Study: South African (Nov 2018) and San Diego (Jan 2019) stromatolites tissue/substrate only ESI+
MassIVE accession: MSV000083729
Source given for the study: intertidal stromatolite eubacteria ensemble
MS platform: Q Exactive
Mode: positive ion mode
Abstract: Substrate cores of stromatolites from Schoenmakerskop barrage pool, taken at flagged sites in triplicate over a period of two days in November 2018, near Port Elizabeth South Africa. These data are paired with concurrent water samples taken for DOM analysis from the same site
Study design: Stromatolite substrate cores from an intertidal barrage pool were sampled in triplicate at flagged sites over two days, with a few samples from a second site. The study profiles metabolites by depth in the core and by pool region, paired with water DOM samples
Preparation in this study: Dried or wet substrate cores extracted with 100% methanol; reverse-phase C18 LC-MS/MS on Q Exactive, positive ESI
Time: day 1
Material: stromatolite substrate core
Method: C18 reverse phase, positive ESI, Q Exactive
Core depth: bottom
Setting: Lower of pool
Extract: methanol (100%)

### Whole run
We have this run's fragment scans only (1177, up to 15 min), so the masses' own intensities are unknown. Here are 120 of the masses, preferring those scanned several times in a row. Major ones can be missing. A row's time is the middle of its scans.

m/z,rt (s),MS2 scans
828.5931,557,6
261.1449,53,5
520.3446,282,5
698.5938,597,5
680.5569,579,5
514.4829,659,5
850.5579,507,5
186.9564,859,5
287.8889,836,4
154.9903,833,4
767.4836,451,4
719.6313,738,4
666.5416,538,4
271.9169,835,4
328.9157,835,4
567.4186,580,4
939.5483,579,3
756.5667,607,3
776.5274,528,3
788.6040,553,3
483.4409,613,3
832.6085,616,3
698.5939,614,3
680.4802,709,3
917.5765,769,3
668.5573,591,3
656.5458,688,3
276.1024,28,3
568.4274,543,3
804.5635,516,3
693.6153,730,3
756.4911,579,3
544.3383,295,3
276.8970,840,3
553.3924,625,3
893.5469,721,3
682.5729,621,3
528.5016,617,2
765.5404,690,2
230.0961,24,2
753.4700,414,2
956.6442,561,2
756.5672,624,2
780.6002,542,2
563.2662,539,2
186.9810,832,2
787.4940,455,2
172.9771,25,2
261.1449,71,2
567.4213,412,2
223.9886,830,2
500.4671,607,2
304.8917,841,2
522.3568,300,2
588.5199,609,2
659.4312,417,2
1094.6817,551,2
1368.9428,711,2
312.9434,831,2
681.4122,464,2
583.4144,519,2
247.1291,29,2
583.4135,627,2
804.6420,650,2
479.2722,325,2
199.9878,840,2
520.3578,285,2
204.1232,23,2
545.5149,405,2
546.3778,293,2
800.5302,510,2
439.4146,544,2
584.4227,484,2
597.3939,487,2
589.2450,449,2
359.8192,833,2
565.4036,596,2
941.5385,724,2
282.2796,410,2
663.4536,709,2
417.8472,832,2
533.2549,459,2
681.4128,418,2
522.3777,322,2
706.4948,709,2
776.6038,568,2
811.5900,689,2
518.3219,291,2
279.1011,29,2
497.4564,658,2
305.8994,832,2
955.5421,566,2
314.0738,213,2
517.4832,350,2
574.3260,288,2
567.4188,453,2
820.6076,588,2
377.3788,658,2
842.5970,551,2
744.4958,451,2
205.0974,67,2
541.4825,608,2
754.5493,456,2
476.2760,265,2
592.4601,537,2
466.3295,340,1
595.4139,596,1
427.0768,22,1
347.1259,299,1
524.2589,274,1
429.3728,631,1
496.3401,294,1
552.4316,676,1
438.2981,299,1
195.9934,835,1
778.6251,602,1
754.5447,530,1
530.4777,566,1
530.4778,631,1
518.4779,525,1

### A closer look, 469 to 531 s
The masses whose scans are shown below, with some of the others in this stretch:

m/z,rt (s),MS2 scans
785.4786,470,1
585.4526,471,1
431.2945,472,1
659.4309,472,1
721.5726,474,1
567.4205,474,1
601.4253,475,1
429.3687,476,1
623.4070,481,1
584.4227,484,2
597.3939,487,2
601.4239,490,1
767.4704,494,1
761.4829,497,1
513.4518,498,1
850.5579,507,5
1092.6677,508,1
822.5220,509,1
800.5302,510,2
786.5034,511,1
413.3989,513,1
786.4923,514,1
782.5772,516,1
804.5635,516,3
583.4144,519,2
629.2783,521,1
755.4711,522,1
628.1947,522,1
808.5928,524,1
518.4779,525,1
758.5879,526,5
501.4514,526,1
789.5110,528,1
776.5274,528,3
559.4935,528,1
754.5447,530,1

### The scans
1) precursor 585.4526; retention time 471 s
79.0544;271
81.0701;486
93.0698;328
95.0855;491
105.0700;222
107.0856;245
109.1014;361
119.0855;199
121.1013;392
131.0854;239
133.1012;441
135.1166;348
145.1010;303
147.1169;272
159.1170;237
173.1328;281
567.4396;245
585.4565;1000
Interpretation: Level 3: related to DG 36:6, with -C2H4 (-28.0313 Da). Ion C37H61O5+, neutral C37H60O5. Treat the relationship as a lead only.
Assigned peaks: 79.0544: C6H7+ | 81.0701: C6H9+ | 93.0698: C7H9+ | 95.0855: C7H11+ | 105.0700: C8H9+ | 107.0856: C8H11+ | 109.1014: C8H13+ | 119.0855: C9H11+ | 121.1013: C9H13+ | 131.0854: C10H11+ | 133.1012: C10H13+ | 135.1166: C10H15+ | 145.1010: C11H13+ | 147.1169: C11H15+ | 159.1170: C12H15+ | 173.1328: C13H17+ | 585.4565: precursor

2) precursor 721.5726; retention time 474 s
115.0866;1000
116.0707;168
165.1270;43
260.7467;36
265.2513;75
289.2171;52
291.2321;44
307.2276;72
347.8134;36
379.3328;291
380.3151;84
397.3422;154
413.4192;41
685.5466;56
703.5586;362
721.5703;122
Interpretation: Tentative composition C42H77N2O7+. Confidence 0.59.
Assigned peaks: 115.0866: C5H11N2O+ | 116.0707: C5H10NO2+ | 165.1270: C11H17O+ | 289.2171: C19H29O2+ | 291.2321: C19H31O2+ | 307.2276: C19H31O3+ | 379.3328: C23H43N2O2+ | 380.3151: C23H42NO3+ | 397.3422: C23H45N2O3+ | 721.5703: precursor

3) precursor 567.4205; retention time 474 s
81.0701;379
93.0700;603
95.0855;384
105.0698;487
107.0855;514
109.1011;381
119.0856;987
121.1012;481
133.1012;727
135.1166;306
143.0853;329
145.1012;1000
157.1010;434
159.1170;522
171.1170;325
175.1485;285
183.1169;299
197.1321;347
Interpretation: Composition C40H55O2+; not identified further. Confidence 1.00.
Assigned peaks: 81.0701: C6H9+ | 93.0700: C7H9+ | 95.0855: C7H11+ | 105.0698: C8H9+ | 107.0855: C8H11+ | 109.1011: C8H13+ | 119.0856: C9H11+ | 121.1012: C9H13+ | 133.1012: C10H13+ | 135.1166: C10H15+ | 143.0853: C11H11+ | 145.1012: C11H13+ | 157.1010: C12H13+ | 159.1170: C12H15+ | 171.1170: C13H15+ | 175.1485: C13H19+ | 183.1169: C14H15+ | 197.1321: C15H17+

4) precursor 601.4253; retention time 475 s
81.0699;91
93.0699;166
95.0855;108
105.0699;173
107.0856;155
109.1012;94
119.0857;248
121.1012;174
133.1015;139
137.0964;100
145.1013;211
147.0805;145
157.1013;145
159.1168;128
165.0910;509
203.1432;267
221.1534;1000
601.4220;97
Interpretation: Composition C40H57O4+; not identified further. Confidence 1.00. Likely class: Prenol lipids.
Assigned peaks: 81.0699: C6H9+ | 93.0699: C7H9+ | 95.0855: C7H11+ | 105.0699: C8H9+ | 107.0856: C8H11+ | 109.1012: C8H13+ | 119.0857: C9H11+ | 121.1012: C9H13+ | 133.1015: C10H13+ | 137.0964: C9H13O+ | 145.1013: C11H13+ | 147.0805: C10H11O+ | 157.1013: C12H13+ | 159.1168: C12H15+ | 165.0910: C10H13O2+ | 203.1432: C14H19O+ | 221.1534: C14H21O2+ | 601.4220: precursor

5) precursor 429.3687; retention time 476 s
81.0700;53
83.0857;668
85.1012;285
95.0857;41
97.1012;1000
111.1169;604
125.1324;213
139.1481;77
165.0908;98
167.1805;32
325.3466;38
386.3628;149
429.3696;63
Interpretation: Ion C24H49N2O4+, likely [M+H]+ of C24H48N2O4; structure open. Confidence 0.94.
Assigned peaks: 81.0700: C6H9+ | 83.0857: C6H11+ | 85.1012: C6H13+ | 95.0857: C7H11+ | 97.1012: C7H13+ | 111.1169: C8H15+ | 125.1324: C9H17+ | 139.1481: C10H19+ | 165.0908: C10H13O2+ | 386.3628: C23H48NO3+ (HNCO lost) | 429.3696: precursor
Candidates for C24H48N2O4 [M+H]+, with the chance of each: 0.13 NC(=O)OCCCCCCCCCCCCCCCCCCCCCCOC(N)=O (in silico) | 0.87 something else

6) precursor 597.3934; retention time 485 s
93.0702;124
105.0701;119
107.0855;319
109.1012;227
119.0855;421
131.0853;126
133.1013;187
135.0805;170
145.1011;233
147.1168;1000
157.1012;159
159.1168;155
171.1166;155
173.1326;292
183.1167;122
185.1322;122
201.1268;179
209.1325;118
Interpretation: Composition C40H53O4+; not identified further. Confidence 1.00. Likely class: Prenol lipids.
Assigned peaks: 93.0702: C7H9+ | 105.0701: C8H9+ | 107.0855: C8H11+ | 109.1012: C8H13+ | 119.0855: C9H11+ | 131.0853: C10H11+ | 133.1013: C10H13+ | 135.0805: C9H11O+ | 145.1011: C11H13+ | 147.1168: C11H15+ | 157.1012: C12H13+ | 159.1168: C12H15+ | 171.1166: C13H15+ | 173.1326: C13H17+ | 183.1167: C14H15+ | 185.1322: C14H17+ | 201.1268: C14H17O+ | 209.1325: C16H17+

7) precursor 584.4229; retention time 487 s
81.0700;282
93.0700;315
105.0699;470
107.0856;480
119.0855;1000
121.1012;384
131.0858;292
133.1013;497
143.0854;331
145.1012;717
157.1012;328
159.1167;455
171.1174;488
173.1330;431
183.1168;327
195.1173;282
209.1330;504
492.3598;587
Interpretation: Ranked ion formulas (unconfirmed): C36H59NO3P+, score 0.11. Fragments with one fitting formula: 173.1330 C13H17+, 171.1174 C13H15+, 159.1167 C12H15+, 157.1012 C12H13+, 145.1012 C11H13+, 143.0854 C11H11+, 133.1013 C10H13+, 131.0858 C10H11+, 121.1012 C9H13+, 119.0855 C9H11+, 107.0856 C8H11+, 105.0699 C8H9+, 93.0700 C7H9+, 81.0700 C6H9+.

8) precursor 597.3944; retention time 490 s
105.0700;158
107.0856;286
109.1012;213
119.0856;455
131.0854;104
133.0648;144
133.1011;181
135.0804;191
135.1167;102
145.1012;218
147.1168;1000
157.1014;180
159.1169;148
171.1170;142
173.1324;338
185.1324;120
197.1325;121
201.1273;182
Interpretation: Composition C40H53O4+; not identified further. Confidence 1.00.
Assigned peaks: 105.0700: C8H9+ | 107.0856: C8H11+ | 109.1012: C8H13+ | 119.0856: C9H11+ | 131.0854: C10H11+ | 133.0648: C9H9O+ | 133.1011: C10H13+ | 135.0804: C9H11O+ | 135.1167: C10H15+ | 145.1012: C11H13+ | 147.1168: C11H15+ | 157.1014: C12H13+ | 159.1169: C12H15+ | 171.1170: C13H15+ | 173.1324: C13H17+ | 185.1324: C14H17+ | 197.1325: C15H17+ | 201.1273: C14H17O+

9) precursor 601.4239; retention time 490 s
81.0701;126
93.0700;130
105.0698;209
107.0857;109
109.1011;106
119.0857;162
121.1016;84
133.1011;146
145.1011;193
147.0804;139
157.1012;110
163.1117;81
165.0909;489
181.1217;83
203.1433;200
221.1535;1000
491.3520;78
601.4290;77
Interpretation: Composition C40H57O4+; not identified further. Confidence 1.00. Likely class: Prenol lipids.
Assigned peaks: 81.0701: C6H9+ | 93.0700: C7H9+ | 105.0698: C8H9+ | 107.0857: C8H11+ | 109.1011: C8H13+ | 119.0857: C9H11+ | 121.1016: C9H13+ | 133.1011: C10H13+ | 145.1011: C11H13+ | 147.0804: C10H11O+ | 157.1012: C12H13+ | 163.1117: C11H15O+ | 165.0909: C10H13O2+ | 181.1217: C11H17O2+ | 203.1433: C14H19O+ | 221.1535: C14H21O2+ | 491.3520: C33H47O3+ | 601.4290: precursor

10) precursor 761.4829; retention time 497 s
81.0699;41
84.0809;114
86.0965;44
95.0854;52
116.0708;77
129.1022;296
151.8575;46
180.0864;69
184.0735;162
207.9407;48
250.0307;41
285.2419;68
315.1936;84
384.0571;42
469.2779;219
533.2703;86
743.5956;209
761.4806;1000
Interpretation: Fragments with one fitting formula: 116.0708 C5H10NO2+, 95.0854 C7H11+, 86.0965 C5H12N+, 84.0809 C5H10N+, 81.0699 C6H9+. Often a marker: 84.0809 (lysine or pipecolate immonium); isomers are possible.

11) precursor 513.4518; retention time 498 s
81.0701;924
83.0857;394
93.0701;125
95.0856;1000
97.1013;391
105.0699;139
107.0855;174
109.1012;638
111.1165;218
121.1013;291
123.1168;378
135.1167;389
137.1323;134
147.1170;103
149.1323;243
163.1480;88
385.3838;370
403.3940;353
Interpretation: Ion C31H61O5+, likely [M+H]+ of C31H60O5; structure open. Confidence 0.82.
Assigned peaks: 81.0701: C6H9+ | 83.0857: C6H11+ | 93.0701: C7H9+ | 95.0856: C7H11+ | 97.1013: C7H13+ | 105.0699: C8H9+ | 107.0855: C8H11+ | 109.1012: C8H13+ | 111.1165: C8H15+ | 121.1013: C9H13+ | 123.1168: C9H15+ | 135.1167: C10H15+ | 137.1323: C10H17+ | 147.1170: C11H15+ | 149.1323: C11H17+ | 163.1480: C12H19+ | 385.3838: C28H49+ | 403.3940: C28H51O+

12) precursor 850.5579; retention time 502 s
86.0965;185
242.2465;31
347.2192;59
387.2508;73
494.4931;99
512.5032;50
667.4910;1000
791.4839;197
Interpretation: Tentative composition C45H82NNaO10P+.
Assigned peaks: 86.0965: C5H12N+ | 347.2192: C19H32NaO4+ | 494.4931: C32H64NO2+ | 512.5032: C32H66NO3+ | 791.4839: C42H73NaO10P+ (C3H9N lost)

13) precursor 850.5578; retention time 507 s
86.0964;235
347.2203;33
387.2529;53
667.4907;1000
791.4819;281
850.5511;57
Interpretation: Tentative composition C45H82NNaO10P+.
Assigned peaks: 86.0964: C5H12N+ | 387.2529: C24H35O4+ | 791.4819: C42H73NaO10P+ (C3H9N lost) | 850.5511: precursor

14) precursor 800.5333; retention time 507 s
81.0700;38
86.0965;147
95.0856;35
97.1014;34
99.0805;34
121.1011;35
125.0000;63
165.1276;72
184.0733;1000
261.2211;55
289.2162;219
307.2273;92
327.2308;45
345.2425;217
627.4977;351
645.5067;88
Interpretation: Fragments with one fitting formula: 165.1276 C11H17O+, 86.0965 C5H12N+.

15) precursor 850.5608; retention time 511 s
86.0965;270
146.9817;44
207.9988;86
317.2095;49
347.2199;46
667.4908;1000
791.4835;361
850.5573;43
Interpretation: Tentative composition C45H82NNaO10P+.
Assigned peaks: 86.0965: C5H12N+ | 146.9817: C2H5NaO4P+ | 207.9988: C3H8NNaO6P+ | 317.2095: C18H30NaO3+ | 347.2199: C19H32NaO4+ | 791.4835: C42H73NaO10P+ (C3H9N lost) | 850.5573: precursor

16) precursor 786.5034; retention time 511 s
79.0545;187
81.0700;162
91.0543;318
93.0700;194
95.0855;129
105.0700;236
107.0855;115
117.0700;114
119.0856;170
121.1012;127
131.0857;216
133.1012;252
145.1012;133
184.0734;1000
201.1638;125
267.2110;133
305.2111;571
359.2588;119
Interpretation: The ion is best explained as C45H73NO8P+.
Assigned peaks: 79.0545: C6H7+ | 81.0700: C6H9+ | 91.0543: C7H7+ | 93.0700: C7H9+ | 95.0855: C7H11+ | 105.0700: C8H9+ | 107.0855: C8H11+ | 117.0700: C9H9+ | 119.0856: C9H11+ | 121.1012: C9H13+ | 131.0857: C10H11+ | 133.1012: C10H13+ | 145.1012: C11H13+ | 184.0734: C5H15NO4P+ | 201.1638: C15H21+ | 267.2110: C20H27+ | 305.2111: C19H29O3+ | 359.2588: C23H35O3+

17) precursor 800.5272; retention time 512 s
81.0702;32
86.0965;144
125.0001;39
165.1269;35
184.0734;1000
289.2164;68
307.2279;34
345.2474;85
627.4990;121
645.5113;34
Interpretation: PC 38:9, C46H74NO8P, [M+H]+; phosphatidylcholine by its class-specific fragments.
Assigned peaks: 86.0965: C5H12N+ | 184.0734: C5H15NO4P+ | 289.2164: C19H29O2+

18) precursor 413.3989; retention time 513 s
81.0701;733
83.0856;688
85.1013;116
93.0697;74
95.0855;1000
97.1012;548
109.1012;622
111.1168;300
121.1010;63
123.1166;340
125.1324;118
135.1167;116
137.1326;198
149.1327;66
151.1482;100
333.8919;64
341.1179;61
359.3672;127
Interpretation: Ion C26H53O3+, likely [M+H]+ of C26H52O3; structure open. Confidence 0.86.
Assigned peaks: 81.0701: C6H9+ | 83.0856: C6H11+ | 85.1013: C6H13+ | 93.0697: C7H9+ | 95.0855: C7H11+ | 97.1012: C7H13+ | 109.1012: C8H13+ | 111.1168: C8H15+ | 121.1010: C9H13+ | 123.1166: C9H15+ | 125.1324: C9H17+ | 135.1167: C10H15+ | 137.1326: C10H17+ | 149.1327: C11H17+ | 151.1482: C11H19+ | 359.3672: C26H47+ (3 H2O lost)

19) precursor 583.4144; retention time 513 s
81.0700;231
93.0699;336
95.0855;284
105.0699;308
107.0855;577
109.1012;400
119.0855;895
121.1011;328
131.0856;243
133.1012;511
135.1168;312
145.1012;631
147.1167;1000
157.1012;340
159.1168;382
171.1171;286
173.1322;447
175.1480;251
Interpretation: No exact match. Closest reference: Astaxanthin, CC(C=CC=C(C)C=CC1C(C)C(=O)C(=O)CC1(C)C)=CC=CC=C(C)C=CC=C(C)C=CC1C(C)C(=O)C(=O)CC1(C)C ([M+H]+ 597.3938), shifted by -13.9793 (+H2 -O). Ion C40H55O3+, neutral C40H54O3. Most simply a carbonyl reduced to CH2, position undetermined. The scaffold is a hypothesis.
Assigned peaks: 81.0700: C6H9+ | 93.0699: C7H9+ | 95.0855: C7H11+ | 105.0699: C8H9+ | 107.0855: C8H11+ | 109.1012: C8H13+ | 119.0855: C9H11+ | 121.1011: C9H13+ | 131.0856: C10H11+ | 133.1012: C10H13+ | 135.1168: C10H15+ | 145.1012: C11H13+ | 147.1167: C11H15+ | 157.1012: C12H13+ | 159.1168: C12H15+ | 171.1171: C13H15+ | 173.1322: C13H17+ | 175.1480: C13H19+

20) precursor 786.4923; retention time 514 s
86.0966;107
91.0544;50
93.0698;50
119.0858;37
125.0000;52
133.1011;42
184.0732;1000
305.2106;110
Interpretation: Fragments with one fitting formula: 93.0698 C7H9+, 91.0544 C7H7+, 86.0966 C5H12N+.

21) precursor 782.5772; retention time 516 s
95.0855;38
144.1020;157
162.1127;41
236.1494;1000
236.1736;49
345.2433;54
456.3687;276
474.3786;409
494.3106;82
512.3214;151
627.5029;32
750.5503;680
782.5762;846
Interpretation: Neutral losses: CH4O to 750.5503. Fragments with one fitting formula: 144.1020 C7H14NO2+.

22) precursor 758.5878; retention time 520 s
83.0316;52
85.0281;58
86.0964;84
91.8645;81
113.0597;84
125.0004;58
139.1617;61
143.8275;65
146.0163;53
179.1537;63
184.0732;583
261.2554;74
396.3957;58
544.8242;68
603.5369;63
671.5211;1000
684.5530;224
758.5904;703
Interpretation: Fragments with one fitting formula: 113.0597 C6H9O2+, 86.0964 C5H12N+, 85.0281 C4H5O2+.

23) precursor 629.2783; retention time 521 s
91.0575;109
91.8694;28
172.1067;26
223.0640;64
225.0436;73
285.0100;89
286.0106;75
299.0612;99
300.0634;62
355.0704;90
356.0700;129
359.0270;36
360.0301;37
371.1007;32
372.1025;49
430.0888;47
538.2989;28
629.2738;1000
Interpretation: Likely siloxane background ion. Confidence 0.95.

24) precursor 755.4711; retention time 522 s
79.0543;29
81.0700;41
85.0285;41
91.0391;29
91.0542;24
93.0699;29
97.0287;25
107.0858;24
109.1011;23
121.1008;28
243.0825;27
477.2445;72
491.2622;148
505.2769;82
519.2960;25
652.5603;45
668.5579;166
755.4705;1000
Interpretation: Tentative composition C42H68NaO10+. Confidence 0.75.
Assigned peaks: 79.0543: C6H7+ | 81.0700: C6H9+ | 85.0285: C4H5O2+ | 91.0391: C3H7O3+ | 91.0542: C7H7+ | 93.0699: C7H9+ | 97.0287: C5H5O2+ | 107.0858: C8H11+ | 109.1011: C8H13+ | 121.1008: C9H13+ | 477.2445: C24H38NaO8+ | 505.2769: C26H42NaO8+ | 519.2960: C29H43O8+ | 755.4705: precursor

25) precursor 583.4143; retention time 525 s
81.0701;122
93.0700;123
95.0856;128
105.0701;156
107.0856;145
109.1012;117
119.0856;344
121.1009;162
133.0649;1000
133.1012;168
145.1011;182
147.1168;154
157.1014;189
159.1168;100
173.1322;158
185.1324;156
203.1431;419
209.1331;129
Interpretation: Composition C40H55O3+; not identified further. Confidence 1.00. Likely class: Prenol lipids.
Assigned peaks: 81.0701: C6H9+ | 93.0700: C7H9+ | 95.0856: C7H11+ | 105.0701: C8H9+ | 107.0856: C8H11+ | 109.1012: C8H13+ | 119.0856: C9H11+ | 121.1009: C9H13+ | 133.0649: C9H9O+ | 133.1012: C10H13+ | 145.1011: C11H13+ | 147.1168: C11H15+ | 157.1014: C12H13+ | 159.1168: C12H15+ | 173.1322: C13H17+ | 185.1324: C14H17+ | 203.1431: C14H19O+ | 209.1331: C16H17+

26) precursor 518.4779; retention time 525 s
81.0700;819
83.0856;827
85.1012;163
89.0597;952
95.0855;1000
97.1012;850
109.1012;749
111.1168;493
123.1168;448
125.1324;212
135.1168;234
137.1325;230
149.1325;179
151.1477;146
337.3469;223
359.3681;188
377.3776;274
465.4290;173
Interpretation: Ion C30H64NO5+, likely [M+NH4]+ of C30H60O5; structure open. Confidence 0.93.
Assigned peaks: 81.0700: C6H9+ | 83.0856: C6H11+ | 85.1012: C6H13+ | 95.0855: C7H11+ | 97.1012: C7H13+ | 109.1012: C8H13+ | 111.1168: C8H15+ | 123.1168: C9H15+ | 125.1324: C9H17+ | 135.1168: C10H15+ | 137.1325: C10H17+ | 149.1325: C11H17+ | 151.1477: C11H19+ | 465.4290: C30H57O3+ (2 H2O + NH3 lost)

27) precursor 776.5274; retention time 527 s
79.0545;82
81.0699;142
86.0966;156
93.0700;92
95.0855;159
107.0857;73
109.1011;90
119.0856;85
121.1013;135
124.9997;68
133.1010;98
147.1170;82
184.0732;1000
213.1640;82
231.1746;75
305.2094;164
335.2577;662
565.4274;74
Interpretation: Lipid: PC 36:7 (C44H74NO8P, [M+H]+).
Assigned peaks: 79.0545: C6H7+ | 81.0699: C6H9+ | 86.0966: C5H12N+ | 93.0700: C7H9+ | 95.0855: C7H11+ | 107.0857: C8H11+ | 109.1011: C8H13+ | 119.0856: C9H11+ | 121.1013: C9H13+ | 124.9997: C2H6O4P+ | 133.1010: C10H13+ | 147.1170: C11H15+ | 184.0732: C5H15NO4P+ | 213.1640: C16H21+ | 231.1746: C16H23O+ | 335.2577: C21H35O3+ | 565.4274: C37H57O4+

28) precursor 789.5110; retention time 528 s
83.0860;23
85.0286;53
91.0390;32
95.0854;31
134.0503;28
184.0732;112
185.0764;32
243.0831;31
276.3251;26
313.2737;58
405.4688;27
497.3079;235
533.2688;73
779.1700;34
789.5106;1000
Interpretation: Fragments with one fitting formula: 95.0854 C7H11+, 91.0390 C3H7O3+, 85.0286 C4H5O2+, 83.0860 C6H11+.

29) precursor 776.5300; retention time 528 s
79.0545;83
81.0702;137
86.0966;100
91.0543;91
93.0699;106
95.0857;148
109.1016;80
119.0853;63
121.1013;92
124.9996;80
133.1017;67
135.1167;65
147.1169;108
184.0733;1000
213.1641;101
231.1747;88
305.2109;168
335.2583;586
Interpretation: Fragments with one fitting formula: 147.1169 C11H15+, 135.1167 C10H15+, 133.1017 C10H13+, 121.1013 C9H13+, 119.0853 C9H11+, 109.1016 C8H13+, 95.0857 C7H11+, 93.0699 C7H9+, 91.0543 C7H7+, 86.0966 C5H12N+, 81.0702 C6H9+, 79.0545 C6H7+.

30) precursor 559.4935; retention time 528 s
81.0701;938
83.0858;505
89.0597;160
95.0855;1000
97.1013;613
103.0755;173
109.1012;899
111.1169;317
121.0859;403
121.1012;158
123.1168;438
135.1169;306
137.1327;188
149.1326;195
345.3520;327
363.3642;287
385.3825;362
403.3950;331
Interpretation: Ranked ion formulas (unconfirmed): C33H67O6+, score 0.52. If right, neutral C33H66O6, [M+H]+. Assuming C33H67O6+: fragment formulas: 149.1326 C11H17+, 137.1327 C10H17+, 135.1169 C10H15+, 123.1168 C9H15+, 121.1012 C9H13+, 121.0859 C5H13O3+, 111.1169 C8H15+, 109.1012 C8H13+, 103.0755 C5H11O2+, 97.1013 C7H13+, 95.0855 C7H11+, 83.0858 C6H11+, 81.0701 C6H9+.

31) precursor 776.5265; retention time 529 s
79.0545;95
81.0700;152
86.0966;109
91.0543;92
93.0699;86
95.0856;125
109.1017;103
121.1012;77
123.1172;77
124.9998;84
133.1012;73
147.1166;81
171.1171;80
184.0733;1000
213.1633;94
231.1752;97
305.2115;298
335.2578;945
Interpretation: phosphatidylcholine; PC 36:7; C44H74NO8P; [M+H]+. Only the total of carbons and double bonds is known.
Assigned peaks: 79.0545: C6H7+ | 81.0700: C6H9+ | 86.0966: C5H12N+ | 91.0543: C7H7+ | 93.0699: C7H9+ | 95.0856: C7H11+ | 109.1017: C8H13+ | 121.1012: C9H13+ | 123.1172: C9H15+ | 124.9998: C2H6O4P+ | 133.1012: C10H13+ | 147.1166: C11H15+ | 171.1171: C13H15+ | 184.0733: C5H15NO4P+ | 213.1633: C16H21+ | 231.1752: C16H23O+ | 305.2115: C19H29O3+ | 335.2578: C21H35O3+

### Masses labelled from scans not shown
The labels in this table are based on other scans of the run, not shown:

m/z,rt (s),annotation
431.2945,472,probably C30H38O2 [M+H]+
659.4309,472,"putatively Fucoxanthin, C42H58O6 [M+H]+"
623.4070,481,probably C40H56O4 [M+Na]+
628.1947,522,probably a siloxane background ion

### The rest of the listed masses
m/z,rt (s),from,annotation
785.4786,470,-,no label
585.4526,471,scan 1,C37H61O5+
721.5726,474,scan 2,tentatively C42H77N2O7+
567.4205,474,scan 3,C40H55O2+
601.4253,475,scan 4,C40H57O4+
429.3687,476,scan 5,probably C24H48N2O4 [M+H]+
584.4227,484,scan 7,no label
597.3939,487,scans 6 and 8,C40H53O4+
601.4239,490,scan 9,C40H57O4+
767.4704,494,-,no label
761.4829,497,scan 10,no label
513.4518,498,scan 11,probably C31H60O5 [M+H]+
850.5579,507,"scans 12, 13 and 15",tentatively C45H82NNaO10P+
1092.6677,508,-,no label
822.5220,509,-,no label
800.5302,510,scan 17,"PC 38:9, C46H74NO8P [M+H]+"
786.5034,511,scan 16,C45H73NO8P+
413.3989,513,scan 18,probably C26H52O3 [M+H]+
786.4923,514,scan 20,no label
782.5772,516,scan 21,no label
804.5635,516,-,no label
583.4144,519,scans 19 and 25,probably C40H54O3 [M+H]+
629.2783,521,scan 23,probably a siloxane background ion
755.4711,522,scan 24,tentatively C42H68NaO10+
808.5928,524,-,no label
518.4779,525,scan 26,probably C30H60O5 [M+NH4]+
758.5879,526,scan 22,no label
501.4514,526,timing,probably [M+H]+ of the molecule that gives 518.4779 (C30H60O5)
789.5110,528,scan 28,no label
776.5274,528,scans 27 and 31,"PC 36:7, C44H74NO8P [M+H]+"
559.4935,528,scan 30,no label
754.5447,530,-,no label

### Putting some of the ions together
- At 525 s, 2 masses probably come from one molecule, C30H60O5: 518.4779 [M+NH4]+ and 501.4514 [M+H]+.